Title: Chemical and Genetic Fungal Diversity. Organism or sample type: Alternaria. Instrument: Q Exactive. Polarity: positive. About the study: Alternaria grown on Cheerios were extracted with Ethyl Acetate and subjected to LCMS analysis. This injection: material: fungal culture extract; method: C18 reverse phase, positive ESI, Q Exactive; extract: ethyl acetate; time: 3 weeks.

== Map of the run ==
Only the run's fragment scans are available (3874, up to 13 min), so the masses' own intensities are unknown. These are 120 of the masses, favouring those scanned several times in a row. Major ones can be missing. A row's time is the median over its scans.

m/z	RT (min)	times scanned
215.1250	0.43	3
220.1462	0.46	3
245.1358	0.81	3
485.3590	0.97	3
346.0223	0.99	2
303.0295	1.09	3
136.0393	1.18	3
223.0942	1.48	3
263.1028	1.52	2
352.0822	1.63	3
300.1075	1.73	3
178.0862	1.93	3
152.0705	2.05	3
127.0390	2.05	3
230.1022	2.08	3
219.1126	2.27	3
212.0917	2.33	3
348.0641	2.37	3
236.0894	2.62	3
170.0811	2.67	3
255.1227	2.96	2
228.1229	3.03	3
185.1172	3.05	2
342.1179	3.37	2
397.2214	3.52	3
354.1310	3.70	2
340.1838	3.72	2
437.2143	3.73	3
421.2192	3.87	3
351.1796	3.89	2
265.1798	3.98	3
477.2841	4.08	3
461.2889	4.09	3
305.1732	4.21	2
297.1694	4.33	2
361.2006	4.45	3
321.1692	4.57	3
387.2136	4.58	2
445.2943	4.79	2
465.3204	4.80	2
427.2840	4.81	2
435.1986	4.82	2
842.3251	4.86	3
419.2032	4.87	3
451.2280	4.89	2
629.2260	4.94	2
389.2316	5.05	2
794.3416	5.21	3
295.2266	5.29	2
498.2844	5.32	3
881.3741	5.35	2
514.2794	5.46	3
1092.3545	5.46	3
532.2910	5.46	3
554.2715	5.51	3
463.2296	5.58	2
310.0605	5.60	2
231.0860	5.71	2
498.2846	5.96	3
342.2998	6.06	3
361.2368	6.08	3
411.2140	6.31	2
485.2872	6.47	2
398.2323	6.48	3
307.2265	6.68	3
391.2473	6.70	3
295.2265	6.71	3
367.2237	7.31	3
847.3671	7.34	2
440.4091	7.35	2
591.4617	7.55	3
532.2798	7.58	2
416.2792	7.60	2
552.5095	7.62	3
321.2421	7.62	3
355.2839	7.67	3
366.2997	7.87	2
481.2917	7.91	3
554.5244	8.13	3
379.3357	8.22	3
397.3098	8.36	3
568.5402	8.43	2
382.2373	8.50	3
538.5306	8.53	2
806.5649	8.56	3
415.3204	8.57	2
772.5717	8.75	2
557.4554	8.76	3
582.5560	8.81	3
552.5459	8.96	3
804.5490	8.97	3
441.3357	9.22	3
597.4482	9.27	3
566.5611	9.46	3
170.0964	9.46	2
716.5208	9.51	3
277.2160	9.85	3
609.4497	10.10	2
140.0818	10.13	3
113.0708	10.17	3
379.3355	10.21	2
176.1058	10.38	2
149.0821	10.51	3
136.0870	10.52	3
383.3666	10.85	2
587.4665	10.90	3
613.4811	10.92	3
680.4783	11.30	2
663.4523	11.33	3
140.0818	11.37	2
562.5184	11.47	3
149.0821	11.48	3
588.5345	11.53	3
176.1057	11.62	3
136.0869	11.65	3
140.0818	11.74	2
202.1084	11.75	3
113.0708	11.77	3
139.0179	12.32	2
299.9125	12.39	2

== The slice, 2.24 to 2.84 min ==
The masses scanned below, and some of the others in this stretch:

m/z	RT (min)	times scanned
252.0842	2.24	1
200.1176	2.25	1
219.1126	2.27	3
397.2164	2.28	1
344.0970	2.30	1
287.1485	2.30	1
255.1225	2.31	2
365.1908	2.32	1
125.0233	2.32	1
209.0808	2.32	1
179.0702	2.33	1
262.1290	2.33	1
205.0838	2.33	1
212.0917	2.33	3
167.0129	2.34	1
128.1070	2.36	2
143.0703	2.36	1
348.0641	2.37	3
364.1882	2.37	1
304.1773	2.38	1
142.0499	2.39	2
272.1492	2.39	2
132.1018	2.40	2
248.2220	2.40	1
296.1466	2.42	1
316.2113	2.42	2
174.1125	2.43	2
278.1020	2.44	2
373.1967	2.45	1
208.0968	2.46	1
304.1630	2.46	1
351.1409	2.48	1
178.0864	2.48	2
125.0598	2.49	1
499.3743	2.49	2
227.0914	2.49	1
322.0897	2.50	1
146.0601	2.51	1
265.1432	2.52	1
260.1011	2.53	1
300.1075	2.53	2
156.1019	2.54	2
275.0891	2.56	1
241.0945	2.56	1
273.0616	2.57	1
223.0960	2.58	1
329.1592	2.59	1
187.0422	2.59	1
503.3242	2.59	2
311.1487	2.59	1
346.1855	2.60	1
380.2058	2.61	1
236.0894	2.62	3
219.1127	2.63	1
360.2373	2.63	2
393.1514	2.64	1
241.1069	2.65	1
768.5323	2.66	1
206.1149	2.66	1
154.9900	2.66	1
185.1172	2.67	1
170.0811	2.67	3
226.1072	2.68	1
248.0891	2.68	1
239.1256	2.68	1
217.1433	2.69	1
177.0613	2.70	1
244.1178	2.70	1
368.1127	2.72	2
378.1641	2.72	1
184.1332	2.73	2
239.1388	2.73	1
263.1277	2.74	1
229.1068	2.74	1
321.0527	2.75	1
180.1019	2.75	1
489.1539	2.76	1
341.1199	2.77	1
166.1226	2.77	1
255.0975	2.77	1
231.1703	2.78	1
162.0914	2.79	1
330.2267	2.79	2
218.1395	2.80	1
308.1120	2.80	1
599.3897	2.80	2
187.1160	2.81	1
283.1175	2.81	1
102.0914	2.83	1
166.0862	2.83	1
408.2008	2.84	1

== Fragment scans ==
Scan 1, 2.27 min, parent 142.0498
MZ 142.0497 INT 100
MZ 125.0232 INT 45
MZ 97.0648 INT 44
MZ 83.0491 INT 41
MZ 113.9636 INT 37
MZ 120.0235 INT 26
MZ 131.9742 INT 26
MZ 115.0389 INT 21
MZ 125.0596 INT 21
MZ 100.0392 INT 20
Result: The ion is C6H8NO3+. A better scan would help confirm this.

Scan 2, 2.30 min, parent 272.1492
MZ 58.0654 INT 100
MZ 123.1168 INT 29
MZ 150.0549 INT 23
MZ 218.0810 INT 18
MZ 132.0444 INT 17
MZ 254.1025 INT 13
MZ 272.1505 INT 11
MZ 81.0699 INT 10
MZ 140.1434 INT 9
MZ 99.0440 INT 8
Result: The ion is C13H22NO5+. A better scan would help confirm this.
Fragment ions:
- 58.0654 C3H8N+
- 81.0699 C6H9+
- 99.0440 C5H7O2+
- 123.1168 C9H15+
- 132.0444 C8H6NO+
- 140.1434 C9H18N+
- 272.1505 C13H22NO5+ (precursor)

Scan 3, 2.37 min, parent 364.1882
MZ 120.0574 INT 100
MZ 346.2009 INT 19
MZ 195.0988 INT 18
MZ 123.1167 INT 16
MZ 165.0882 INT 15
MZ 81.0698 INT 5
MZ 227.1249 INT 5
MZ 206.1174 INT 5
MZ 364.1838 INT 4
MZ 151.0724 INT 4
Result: Likely formula C17H30ClNO5 ([M+H]+, ion C17H31ClNO5+).
Fragment ions:
- 81.0698 C6H9+
- 120.0574 C5H11ClN+
- 123.1167 C9H15+
Possible structures for C17H30ClNO5 [M+H]+ (probability):
- CC1(C)CC(OC(=O)CCC(=O)OCCO)CC(C)(C)N1CCCl (in silico): 0.18
- none of these: 0.82

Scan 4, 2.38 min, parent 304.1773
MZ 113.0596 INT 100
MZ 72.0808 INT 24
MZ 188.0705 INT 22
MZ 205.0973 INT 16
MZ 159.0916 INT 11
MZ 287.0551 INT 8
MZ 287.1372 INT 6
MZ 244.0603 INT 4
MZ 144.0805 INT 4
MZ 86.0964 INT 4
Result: Fragments with one fitting formula: 159.0916 C10H11N2+, 113.0596 C6H9O2+, 72.0808 C4H10N+. No formula scored well. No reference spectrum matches.

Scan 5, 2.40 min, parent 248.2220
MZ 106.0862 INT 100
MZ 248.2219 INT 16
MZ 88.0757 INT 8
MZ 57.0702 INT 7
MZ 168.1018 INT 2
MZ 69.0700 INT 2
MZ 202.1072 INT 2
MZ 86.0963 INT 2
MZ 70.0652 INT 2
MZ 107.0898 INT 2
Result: Likely formula C13H29NO3 ([M+H]+, ion C13H30NO3+). Class: Organonitrogen compounds.
Fragment ions:
- 57.0702 C4H9+
- 88.0757 C4H10NO+
- 106.0862 C4H12NO2+
- 248.2219 C13H30NO3+ (precursor)

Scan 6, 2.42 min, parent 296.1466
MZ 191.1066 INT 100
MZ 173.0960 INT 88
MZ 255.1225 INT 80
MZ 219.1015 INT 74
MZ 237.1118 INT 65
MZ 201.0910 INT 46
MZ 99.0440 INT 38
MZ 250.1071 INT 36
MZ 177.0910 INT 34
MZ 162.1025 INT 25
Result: Ion formula probably C15H22NO5+.
Fragment ions:
- 99.0440 C5H7O2+
- 173.0960 C12H13O+
- 177.0910 C11H13O2+
- 191.1066 C12H15O2+
- 201.0910 C13H13O2+
- 219.1015 C13H15O3+
- 237.1118 C13H17O4+
- 250.1071 C13H16NO4+
- 255.1225 C13H19O5+

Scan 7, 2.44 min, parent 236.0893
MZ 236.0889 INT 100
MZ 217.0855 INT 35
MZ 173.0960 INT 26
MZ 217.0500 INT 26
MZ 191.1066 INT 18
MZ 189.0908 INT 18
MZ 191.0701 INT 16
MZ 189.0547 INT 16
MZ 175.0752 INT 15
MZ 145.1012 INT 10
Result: The ion is C10H15NNaO4+. This ion alone may not settle the call. Much of the strong signal is not assigned to this ion.

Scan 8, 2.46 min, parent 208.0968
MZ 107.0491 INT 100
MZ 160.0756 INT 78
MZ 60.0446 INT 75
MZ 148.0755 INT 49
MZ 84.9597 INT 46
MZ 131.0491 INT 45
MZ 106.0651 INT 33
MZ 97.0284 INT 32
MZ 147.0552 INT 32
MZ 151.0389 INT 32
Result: [M+H]+ of C11H13NO3; best candidate, uncertain: 3-acetamido-3-phenylpropanoic acid, CC(=O)NC(CC(=O)O)c1ccccc1.
Fragment ions:
- 60.0446 C2H6NO+
- 97.0284 C5H5O2+
- 106.0651 C7H8N+
- 107.0491 C7H7O+
- 131.0491 C9H7O+
- 148.0755 C9H10NO+
- 151.0389 C8H7O3+
- 160.0756 C10H10NO+
Possible structures for C11H13NO3 [M+H]+ (probability):
- 3-acetamido-3-phenylpropanoic acid, CC(=O)NC(CC(=O)O)c1ccccc1: 0.67
- none of these: 0.33

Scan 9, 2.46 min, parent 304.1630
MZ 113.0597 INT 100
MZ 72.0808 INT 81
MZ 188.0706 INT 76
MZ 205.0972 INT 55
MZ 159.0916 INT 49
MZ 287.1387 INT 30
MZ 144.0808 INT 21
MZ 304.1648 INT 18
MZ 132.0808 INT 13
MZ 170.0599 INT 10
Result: Fragments with one fitting formula: 132.0808 C9H10N+, 113.0597 C6H9O2+, 72.0808 C4H10N+. Candidate ion formulas, none certain: C14H23N3NaO3+, score 0.26. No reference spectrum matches.

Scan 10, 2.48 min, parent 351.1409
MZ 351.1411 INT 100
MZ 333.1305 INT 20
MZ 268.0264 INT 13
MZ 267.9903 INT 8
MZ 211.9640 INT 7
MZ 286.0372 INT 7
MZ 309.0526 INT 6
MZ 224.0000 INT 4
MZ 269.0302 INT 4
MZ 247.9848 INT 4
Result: Likely formula C16H24O7 ([M+Na]+, ion C16H24NaO7+).

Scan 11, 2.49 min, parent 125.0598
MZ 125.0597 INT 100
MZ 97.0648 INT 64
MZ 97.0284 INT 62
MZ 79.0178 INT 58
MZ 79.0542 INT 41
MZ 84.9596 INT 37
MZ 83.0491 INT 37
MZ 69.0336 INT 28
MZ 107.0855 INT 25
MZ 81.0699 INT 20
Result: Precursor loses CO to 97.0648, C2H4 to 97.0284, CH2O2 to 79.0542, C2H6O to 79.0178. Fragments with one fitting formula: 97.0648 C6H9O+, 97.0284 C5H5O2+, 83.0491 C5H7O+, 81.0699 C6H9+, 79.0542 C6H7+, 79.0178 C5H3O+, 69.0336 C4H5O+. No formula scored well. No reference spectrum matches.

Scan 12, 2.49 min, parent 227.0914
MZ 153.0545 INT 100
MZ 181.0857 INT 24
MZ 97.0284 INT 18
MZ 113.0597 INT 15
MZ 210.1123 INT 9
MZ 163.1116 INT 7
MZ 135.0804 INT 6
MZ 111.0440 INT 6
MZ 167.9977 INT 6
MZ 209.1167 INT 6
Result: Likely formula C11H14O5 ([M+H]+, ion C11H15O5+).
Fragment ions:
- 97.0284 C5H5O2+
- 111.0440 C6H7O2+
- 113.0597 C6H9O2+
- 135.0804 C9H11O+
- 153.0545 C8H9O3+
- 181.0857 C10H13O3+

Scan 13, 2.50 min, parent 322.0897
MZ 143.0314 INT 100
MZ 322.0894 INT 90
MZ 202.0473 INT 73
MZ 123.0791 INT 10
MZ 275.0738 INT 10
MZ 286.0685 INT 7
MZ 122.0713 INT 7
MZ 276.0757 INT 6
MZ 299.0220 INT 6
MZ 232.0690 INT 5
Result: Likely formula C13H17NO7 ([M+Na]+, ion C13H17NNaO7+). A better scan would help confirm this.
Fragment ions:
- 143.0314 C4H8NaO4+
- 202.0473 C9H9NNaO3+
- 322.0894 C13H17NNaO7+ (precursor)
Possible structures for C13H17NO7 [M+Na]+ (probability):
- O=CC(Nc1ccc(C(=O)O)cc1)C(O)C(O)C(O)CO (in silico): 0.10
- O=C(O)c1ccccc1NC1OC(CO)C(O)C(O)C1O: 0.05
- N-(4-carboxyphenyl)hexopyranosylamine, O=C(O)c1ccc(NC2OC(CO)C(O)C(O)C2O)cc1: 0.04
- none of these: 0.81

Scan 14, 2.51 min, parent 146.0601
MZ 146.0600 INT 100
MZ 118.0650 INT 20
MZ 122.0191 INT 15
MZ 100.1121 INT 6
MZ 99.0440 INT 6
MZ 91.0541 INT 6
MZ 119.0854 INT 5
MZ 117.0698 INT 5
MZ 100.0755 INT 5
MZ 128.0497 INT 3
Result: The ion is C9H8NO+.

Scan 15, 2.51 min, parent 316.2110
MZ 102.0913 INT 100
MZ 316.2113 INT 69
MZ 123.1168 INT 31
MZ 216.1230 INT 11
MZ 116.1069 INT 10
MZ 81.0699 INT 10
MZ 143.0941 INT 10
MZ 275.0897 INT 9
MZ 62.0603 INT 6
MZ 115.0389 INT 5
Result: Tentatively COC(=O)CCC(=O)OCCN1C(C)(C)CC(O)CC1(C)C or a related isomer (C16H29NO5, [M+H]+).
Fragment ions:
- 62.0603 C2H8NO+
- 81.0699 C6H9+
- 102.0913 C5H12NO+
- 115.0389 C5H7O3+
- 116.1069 C6H14NO+
- 123.1168 C9H15+
- 216.1230 C10H18NO4+
- 316.2113 C16H30NO5+ (precursor)
Possible structures for C16H29NO5 [M+H]+ (probability):
- COC(=O)CCC(=O)OCCN1C(C)(C)CC(O)CC1(C)C: 0.20
- C=C(CC(=O)OC)OOCCN1C(C)(C)CC(O)CC1(C)C: 0.06
- COC(=O)CCC(=O)OCCN1C(C)(C)CCC(O)C1(C)C: 0.05
- COC(=O)CCC(=O)OC1CC(C)(C)N(CCO)C(C)(C)C1 (in silico): 0.03
- none of these: 0.66

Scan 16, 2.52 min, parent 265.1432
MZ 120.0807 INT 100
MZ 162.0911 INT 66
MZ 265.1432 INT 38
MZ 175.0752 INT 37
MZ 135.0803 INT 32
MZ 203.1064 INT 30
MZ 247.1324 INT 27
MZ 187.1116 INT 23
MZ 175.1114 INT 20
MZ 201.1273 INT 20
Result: Precursor loses H2O to 247.1324, CH2O2 + H2O to 201.1273. Fragments with one fitting formula: 135.0803 C9H11O+, 120.0807 C8H10N+. No formula scored well. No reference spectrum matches.

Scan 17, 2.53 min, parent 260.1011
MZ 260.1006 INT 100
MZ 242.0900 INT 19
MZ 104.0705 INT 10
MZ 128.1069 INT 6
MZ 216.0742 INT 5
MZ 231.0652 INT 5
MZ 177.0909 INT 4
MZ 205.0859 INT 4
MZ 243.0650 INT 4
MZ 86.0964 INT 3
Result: Ion formula probably C11H15N3NaO3+. This ion alone may not settle the call.
Fragment ions:
- 86.0964 C5H12N+
- 104.0705 C4H10NO2+
- 128.1069 C7H14NO+
- 216.0742 C9H11N3NaO2+
- 242.0900 C11H13N3NaO2+
- 260.1006 C11H15N3NaO3+ (precursor)

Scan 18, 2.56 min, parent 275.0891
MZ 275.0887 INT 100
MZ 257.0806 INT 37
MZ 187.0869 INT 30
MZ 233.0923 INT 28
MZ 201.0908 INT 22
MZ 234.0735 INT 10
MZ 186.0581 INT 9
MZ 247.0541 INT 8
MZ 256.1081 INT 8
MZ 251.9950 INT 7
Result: No formula scored well. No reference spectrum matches.

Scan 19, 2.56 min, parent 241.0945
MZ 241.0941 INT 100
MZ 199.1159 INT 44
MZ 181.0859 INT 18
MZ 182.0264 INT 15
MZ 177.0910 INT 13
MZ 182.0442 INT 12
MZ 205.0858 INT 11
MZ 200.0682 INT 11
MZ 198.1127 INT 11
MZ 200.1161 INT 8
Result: The ion is C12H14N2NaO2+. This ion alone may not settle the call.

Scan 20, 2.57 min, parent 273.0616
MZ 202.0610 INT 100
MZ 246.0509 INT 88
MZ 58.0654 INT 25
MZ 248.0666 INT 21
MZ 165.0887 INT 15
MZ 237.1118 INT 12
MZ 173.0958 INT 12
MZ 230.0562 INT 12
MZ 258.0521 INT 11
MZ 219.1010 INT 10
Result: Likely formula C12H8N4O4 ([M+H]+, ion C12H9N4O4+).
Fragment ions:
- 202.0610 C10H8N3O2+
- 230.0562 C11H8N3O3+
- 246.0509 C11H8N3O4+

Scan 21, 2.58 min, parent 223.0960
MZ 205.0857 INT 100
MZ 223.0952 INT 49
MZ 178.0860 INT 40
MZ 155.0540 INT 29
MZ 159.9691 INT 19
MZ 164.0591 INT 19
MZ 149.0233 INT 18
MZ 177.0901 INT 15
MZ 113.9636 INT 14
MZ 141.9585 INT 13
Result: Likely formula C12H14O4 ([M+H]+, ion C12H15O4+).

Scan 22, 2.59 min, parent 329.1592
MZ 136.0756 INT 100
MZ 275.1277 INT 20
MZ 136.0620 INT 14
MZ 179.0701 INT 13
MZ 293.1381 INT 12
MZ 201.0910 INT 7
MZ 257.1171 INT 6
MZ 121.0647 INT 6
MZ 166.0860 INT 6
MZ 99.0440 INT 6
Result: Precursor loses 2 H2O to 293.1381, 3 H2O to 275.1277. Fragments with one fitting formula: 136.0756 C8H10NO+, 136.0620 C5H6N5+, 121.0647 C8H9O+, 99.0440 C5H7O2+. No formula scored well. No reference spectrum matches.

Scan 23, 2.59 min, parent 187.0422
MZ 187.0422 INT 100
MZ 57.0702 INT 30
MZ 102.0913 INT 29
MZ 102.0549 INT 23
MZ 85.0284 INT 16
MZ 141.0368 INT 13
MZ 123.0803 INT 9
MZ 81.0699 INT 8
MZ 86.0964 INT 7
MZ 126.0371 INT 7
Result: Precursor loses CH2O2 to 141.0368. Fragments with one fitting formula: 123.0803 C8H11O+, 85.0284 C4H5O2+, 81.0699 C6H9+, 57.0702 C4H9+. No formula scored well. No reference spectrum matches.

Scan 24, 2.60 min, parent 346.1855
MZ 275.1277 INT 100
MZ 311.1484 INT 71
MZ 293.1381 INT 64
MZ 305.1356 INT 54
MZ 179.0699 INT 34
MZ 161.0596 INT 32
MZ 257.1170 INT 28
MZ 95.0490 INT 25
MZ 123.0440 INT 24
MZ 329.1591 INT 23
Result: Likely formula C16H24O7 ([M+NH4]+, ion C16H28NO7+).
Fragment ions:
- 95.0490 C6H7O+
- 123.0440 C7H7O2+
- 161.0596 C10H9O2+
- 179.0699 C10H11O3+
- 257.1170 C16H17O3+
- 275.1277 C16H19O4+
- 293.1381 C16H21O5+
- 311.1484 C16H23O6+
- 329.1591 C16H25O7+

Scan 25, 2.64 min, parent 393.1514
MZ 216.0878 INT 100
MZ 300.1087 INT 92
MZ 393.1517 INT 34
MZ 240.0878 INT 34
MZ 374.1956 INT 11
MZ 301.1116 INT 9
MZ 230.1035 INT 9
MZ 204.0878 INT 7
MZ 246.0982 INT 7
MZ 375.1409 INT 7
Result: [M+H]+ of C16H20N6O6; best candidate, uncertain: COC(=O)NC(C(=O)OC)C(O)Cc1c(C)nc2n(C)c3nc[nH]c3c(=O)n12. Class: Carboxylic acids and derivatives.
Fragment ions:
- 204.0878 C9H10N5O+
- 216.0878 C10H10N5O+
- 230.1035 C11H12N5O+
- 240.0878 C12H10N5O+
- 246.0982 C11H12N5O2+
- 300.1087 C14H14N5O3+
- 375.1409 C16H19N6O5+
- 393.1517 C16H21N6O6+ (precursor)
Possible structures for C16H20N6O6 [M+H]+ (probability):
- COC(=O)NC(C(=O)OC)C(O)Cc1c(C)nc2n(C)c3nc[nH]c3c(=O)n12: 0.66
- COC(=O)NC(CC(O)c1c(C)nc2n(C)c3nc[nH]c3c(=O)n12)C(=O)OC (in silico): 0.03
- none of these: 0.31

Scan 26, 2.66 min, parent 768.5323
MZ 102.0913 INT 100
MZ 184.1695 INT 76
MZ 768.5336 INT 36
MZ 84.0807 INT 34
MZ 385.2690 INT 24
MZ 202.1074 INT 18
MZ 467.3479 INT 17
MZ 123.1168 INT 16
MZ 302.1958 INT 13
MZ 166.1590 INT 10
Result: Fragments with one fitting formula: 166.1590 C11H20N+, 123.1168 C9H15+, 102.0913 C5H12NO+, 84.0807 C5H10N+. No formula scored well. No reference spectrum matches.

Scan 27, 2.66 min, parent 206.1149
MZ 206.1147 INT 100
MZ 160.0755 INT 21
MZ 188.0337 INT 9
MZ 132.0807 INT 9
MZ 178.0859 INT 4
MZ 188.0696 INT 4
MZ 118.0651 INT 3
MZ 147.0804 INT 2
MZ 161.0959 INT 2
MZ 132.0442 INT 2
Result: The ion is C10H17NNaO2+. This ion alone may not settle the call.

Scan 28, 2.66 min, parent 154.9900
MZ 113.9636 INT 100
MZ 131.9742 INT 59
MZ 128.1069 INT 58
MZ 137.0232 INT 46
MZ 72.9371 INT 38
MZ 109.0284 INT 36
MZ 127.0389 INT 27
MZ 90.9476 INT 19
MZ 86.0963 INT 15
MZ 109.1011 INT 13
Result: Reads as iron adduct ion (FeC4H7N2O+).

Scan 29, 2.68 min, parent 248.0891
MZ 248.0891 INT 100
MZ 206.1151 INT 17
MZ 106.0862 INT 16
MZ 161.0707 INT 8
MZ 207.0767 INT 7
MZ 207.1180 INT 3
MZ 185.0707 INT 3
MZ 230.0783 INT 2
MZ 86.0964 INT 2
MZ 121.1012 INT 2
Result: The ion is C11H15NNaO4+. A better scan would help confirm this.

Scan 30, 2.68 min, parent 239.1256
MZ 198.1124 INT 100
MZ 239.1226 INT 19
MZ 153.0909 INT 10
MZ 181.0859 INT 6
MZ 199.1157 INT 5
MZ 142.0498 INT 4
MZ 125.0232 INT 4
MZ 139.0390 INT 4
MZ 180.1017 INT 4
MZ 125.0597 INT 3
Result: The ion is C11H20NaO4+. This ion alone may not settle the call. Much of the strong signal is not assigned to this ion.

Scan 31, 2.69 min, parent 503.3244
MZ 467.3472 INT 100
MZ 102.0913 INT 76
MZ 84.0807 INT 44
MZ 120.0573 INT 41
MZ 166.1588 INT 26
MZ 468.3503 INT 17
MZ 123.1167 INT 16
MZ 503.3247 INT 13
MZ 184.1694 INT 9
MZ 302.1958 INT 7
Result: Precursor loses HCl to 467.3472. Fragments with one fitting formula: 166.1588 C11H20N+, 123.1167 C9H15+, 102.0913 C5H12NO+, 84.0807 C5H10N+. No formula scored well. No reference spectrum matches.

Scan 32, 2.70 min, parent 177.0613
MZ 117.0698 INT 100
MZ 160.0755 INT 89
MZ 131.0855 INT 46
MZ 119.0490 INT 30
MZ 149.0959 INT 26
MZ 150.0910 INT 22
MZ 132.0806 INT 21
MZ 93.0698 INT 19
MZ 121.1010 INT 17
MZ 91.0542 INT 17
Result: Fragments with one fitting formula: 132.0806 C9H10N+, 131.0855 C10H11+, 117.0698 C9H9+. No formula scored well. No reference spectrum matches.

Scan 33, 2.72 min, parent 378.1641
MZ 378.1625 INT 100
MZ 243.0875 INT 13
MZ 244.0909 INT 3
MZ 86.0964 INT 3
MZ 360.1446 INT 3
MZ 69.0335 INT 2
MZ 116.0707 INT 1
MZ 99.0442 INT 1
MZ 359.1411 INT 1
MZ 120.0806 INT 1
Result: Ion formula probably C16H25N3NaO6+. This ion alone may not settle the call.

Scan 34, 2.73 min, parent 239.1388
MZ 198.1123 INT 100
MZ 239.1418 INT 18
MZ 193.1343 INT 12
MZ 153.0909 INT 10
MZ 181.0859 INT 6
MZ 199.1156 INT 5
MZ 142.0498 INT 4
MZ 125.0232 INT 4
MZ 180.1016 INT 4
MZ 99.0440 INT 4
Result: Ion formula probably C12H19N2O3+.
Fragment ions:
- 142.0498 C6H8NO3+
- 153.0909 C9H13O2+
- 181.0859 C10H13O3+
- 193.1343 C11H17N2O+
- 198.1123 C10H16NO3+

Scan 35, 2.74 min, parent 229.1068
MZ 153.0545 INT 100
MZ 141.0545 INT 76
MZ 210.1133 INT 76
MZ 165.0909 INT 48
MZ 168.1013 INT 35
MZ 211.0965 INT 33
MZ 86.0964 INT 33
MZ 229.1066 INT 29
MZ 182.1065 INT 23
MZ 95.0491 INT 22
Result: Precursor loses H2O to 211.0965, CH2O2 + H2O to 165.0909. Fragments with one fitting formula: 153.0545 C8H9O3+, 141.0545 C7H9O3+, 95.0491 C6H7O+, 86.0964 C5H12N+. No formula scored well. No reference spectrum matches.

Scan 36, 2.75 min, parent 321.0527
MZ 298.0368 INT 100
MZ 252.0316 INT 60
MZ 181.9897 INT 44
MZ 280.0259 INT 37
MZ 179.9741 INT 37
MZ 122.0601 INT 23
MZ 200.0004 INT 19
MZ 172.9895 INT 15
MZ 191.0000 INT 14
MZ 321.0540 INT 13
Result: Reads as iron adduct ion (FeC13H17N2O4+).

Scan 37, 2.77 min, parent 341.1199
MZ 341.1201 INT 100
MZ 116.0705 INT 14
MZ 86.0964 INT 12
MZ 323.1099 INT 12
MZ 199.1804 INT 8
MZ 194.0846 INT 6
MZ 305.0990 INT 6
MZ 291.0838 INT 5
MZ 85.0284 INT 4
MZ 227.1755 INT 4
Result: Precursor loses H2O to 323.1099, 2 H2O to 305.0990. Fragments with one fitting formula: 116.0705 C5H10NO2+, 86.0964 C5H12N+, 85.0284 C4H5O2+. No formula scored well. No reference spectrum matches.

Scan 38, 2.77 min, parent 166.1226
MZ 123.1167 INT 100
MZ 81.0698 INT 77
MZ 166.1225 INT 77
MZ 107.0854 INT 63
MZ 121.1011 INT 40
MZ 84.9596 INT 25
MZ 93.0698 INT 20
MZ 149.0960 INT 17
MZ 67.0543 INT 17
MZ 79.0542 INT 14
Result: The ion is C10H16NO+.
Fragment ions:
- 67.0543 C5H7+
- 79.0542 C6H7+
- 81.0698 C6H9+
- 93.0698 C7H9+
- 107.0854 C8H11+
- 123.1167 C9H15+
- 149.0960 C10H13O+
- 166.1225 C10H16NO+ (precursor)

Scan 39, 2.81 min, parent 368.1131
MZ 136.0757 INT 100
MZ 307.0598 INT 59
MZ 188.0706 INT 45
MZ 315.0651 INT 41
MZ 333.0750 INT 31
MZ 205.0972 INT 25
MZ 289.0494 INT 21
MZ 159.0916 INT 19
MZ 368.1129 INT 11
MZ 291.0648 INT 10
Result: Likely formula C20H17NO6 ([M+H]+, ion C20H18NO6+). A better scan would help confirm this.
Fragment ions:
- 136.0757 C8H10NO+
- 188.0706 C11H10NO2+
- 291.0648 C18H11O4+
- 307.0598 C18H11O5+
- 315.0651 C20H11O4+
- 333.0750 C20H13O5+
- 368.1129 C20H18NO6+ (precursor)
Possible structures for C20H17NO6 [M+H]+ (probability):
- CC(O)C1(N)CC(=O)c2c(O)c3c(c(O)c2C1)C(=O)c1ccccc1C3=O (in silico): 0.07
- CC(=O)C1Cc2c(O)c3c(c(O)c2C(N)(O)C1)C(=O)c1ccccc1C3=O: 0.04
- NCC(=O)C1Cc2c(O)c3c(c(O)c2C(O)C1)C(=O)c1ccccc1C3=O: 0.04
- none of these: 0.85

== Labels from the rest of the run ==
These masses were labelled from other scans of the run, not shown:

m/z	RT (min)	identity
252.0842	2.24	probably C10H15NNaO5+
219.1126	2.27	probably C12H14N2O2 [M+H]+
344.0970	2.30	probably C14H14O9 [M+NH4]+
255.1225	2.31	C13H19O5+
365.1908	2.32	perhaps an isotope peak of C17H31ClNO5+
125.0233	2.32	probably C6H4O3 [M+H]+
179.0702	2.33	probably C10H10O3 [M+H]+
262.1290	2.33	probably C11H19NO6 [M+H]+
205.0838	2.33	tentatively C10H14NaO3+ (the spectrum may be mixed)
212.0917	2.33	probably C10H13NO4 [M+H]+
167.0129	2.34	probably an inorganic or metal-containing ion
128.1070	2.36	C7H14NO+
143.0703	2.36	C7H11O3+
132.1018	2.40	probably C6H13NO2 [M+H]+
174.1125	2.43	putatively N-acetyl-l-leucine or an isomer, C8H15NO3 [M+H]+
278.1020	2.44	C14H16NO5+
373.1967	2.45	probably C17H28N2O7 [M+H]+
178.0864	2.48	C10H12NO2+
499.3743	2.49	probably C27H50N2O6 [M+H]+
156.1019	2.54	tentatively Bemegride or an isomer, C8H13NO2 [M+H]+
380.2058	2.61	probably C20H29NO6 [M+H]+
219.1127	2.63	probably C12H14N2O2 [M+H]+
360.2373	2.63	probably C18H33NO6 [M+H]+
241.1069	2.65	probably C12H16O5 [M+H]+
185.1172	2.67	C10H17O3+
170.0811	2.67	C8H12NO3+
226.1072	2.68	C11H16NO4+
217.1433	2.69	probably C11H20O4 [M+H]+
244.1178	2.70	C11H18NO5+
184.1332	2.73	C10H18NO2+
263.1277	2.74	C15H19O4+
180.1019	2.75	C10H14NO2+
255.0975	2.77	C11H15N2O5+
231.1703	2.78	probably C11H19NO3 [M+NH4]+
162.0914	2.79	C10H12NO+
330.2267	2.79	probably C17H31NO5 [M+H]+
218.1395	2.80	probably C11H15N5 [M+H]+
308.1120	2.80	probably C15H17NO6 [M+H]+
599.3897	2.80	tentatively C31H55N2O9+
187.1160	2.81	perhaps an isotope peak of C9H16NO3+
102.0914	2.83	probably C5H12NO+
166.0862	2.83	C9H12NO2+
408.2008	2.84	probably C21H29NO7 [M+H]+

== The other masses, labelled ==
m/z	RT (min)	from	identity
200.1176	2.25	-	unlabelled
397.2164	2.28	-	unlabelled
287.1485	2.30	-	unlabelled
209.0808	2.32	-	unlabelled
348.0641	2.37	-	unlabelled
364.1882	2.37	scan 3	probably C17H30ClNO5 [M+H]+
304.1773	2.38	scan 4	unlabelled
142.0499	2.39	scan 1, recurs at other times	probably C6H8NO3+ (perhaps background, or a peak's tail)
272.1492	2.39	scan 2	probably C13H22NO5+
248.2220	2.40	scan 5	probably C13H29NO3 [M+H]+
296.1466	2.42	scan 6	tentatively C15H22NO5+
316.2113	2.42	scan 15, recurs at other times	tentatively COC(=O)CCC(=O)OCCN1C(C)(C)CC(O)CC1(C)C or an isomer, C16H29NO5 [M+H]+, usually a lab contaminant (perhaps background, or a peak's tail)
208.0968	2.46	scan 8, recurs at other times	tentatively 3-acetamido-3-phenylpropanoic acid, C11H13NO3 [M+H]+ (perhaps background, or a peak's tail)
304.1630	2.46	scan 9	unlabelled
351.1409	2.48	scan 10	probably C16H24O7 [M+Na]+
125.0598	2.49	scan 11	unlabelled
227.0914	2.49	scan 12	probably C11H14O5 [M+H]+
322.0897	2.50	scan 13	probably C13H17NO7 [M+Na]+
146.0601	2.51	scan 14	probably C9H8NO+
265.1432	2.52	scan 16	unlabelled
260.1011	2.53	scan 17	tentatively C11H15N3NaO3+
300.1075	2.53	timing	probably [M+H]+ of the molecule that gives 322.0897 (C13H17NO7)
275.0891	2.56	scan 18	unlabelled
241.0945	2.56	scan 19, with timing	probably [M+Na]+ of the molecule that gives 219.1127 (C12H14N2O2)
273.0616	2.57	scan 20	probably C12H8N4O4 [M+H]+
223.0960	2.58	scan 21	probably C12H14O4 [M+H]+
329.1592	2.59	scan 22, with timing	probably [M+H]+ of the molecule that gives 346.1855 (C16H24O7)
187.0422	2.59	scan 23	unlabelled
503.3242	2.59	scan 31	unlabelled
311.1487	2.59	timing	probably [M+H-H2O]+ of the molecule that gives 346.1855 (C16H24O7)
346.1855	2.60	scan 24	probably C16H24O7 [M+NH4]+
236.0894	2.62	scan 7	probably C10H15NNaO4+ (the spectrum may be mixed)
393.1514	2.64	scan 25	tentatively COC(=O)NC(C(=O)OC)C(O)Cc1c(C)nc2n(C)c3nc[nH]c3c(=O)n12, C16H20N6O6 [M+H]+
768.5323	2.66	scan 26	unlabelled
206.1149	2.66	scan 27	probably C10H17NNaO2+
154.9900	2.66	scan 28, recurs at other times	probably an iron adduct ion (perhaps background, or a peak's tail)
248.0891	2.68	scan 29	probably C11H15NNaO4+
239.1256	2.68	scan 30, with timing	probably [M+Na]+ of the molecule that gives 217.1433 (C11H20O4)
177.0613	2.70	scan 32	unlabelled
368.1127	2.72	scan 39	probably C20H17NO6 [M+H]+
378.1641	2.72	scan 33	tentatively C16H25N3NaO6+
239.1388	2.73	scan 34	tentatively C12H19N2O3+
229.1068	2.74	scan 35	unlabelled
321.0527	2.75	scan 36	probably an iron adduct ion
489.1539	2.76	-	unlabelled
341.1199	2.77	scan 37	unlabelled
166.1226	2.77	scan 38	C10H16NO+
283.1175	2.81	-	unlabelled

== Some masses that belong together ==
- At 2.50 min, 2 masses probably come from one molecule, C13H17NO7: 322.0897 [M+Na]+ and 300.1075 [M+H]+.
- At 2.60 min, 3 masses probably come from one molecule, C16H24O7: 346.1855 [M+NH4]+, 329.1592 [M+H]+ and 311.1487 [M+H-H2O]+.
- At 2.63 min, 2 masses probably come from one molecule, C12H14N2O2: 219.1127 [M+H]+ and 241.0945 [M+Na]+.
- At 2.69 min, 2 masses probably come from one molecule, C11H20O4: 217.1433 [M+H]+ and 239.1256 [M+Na]+.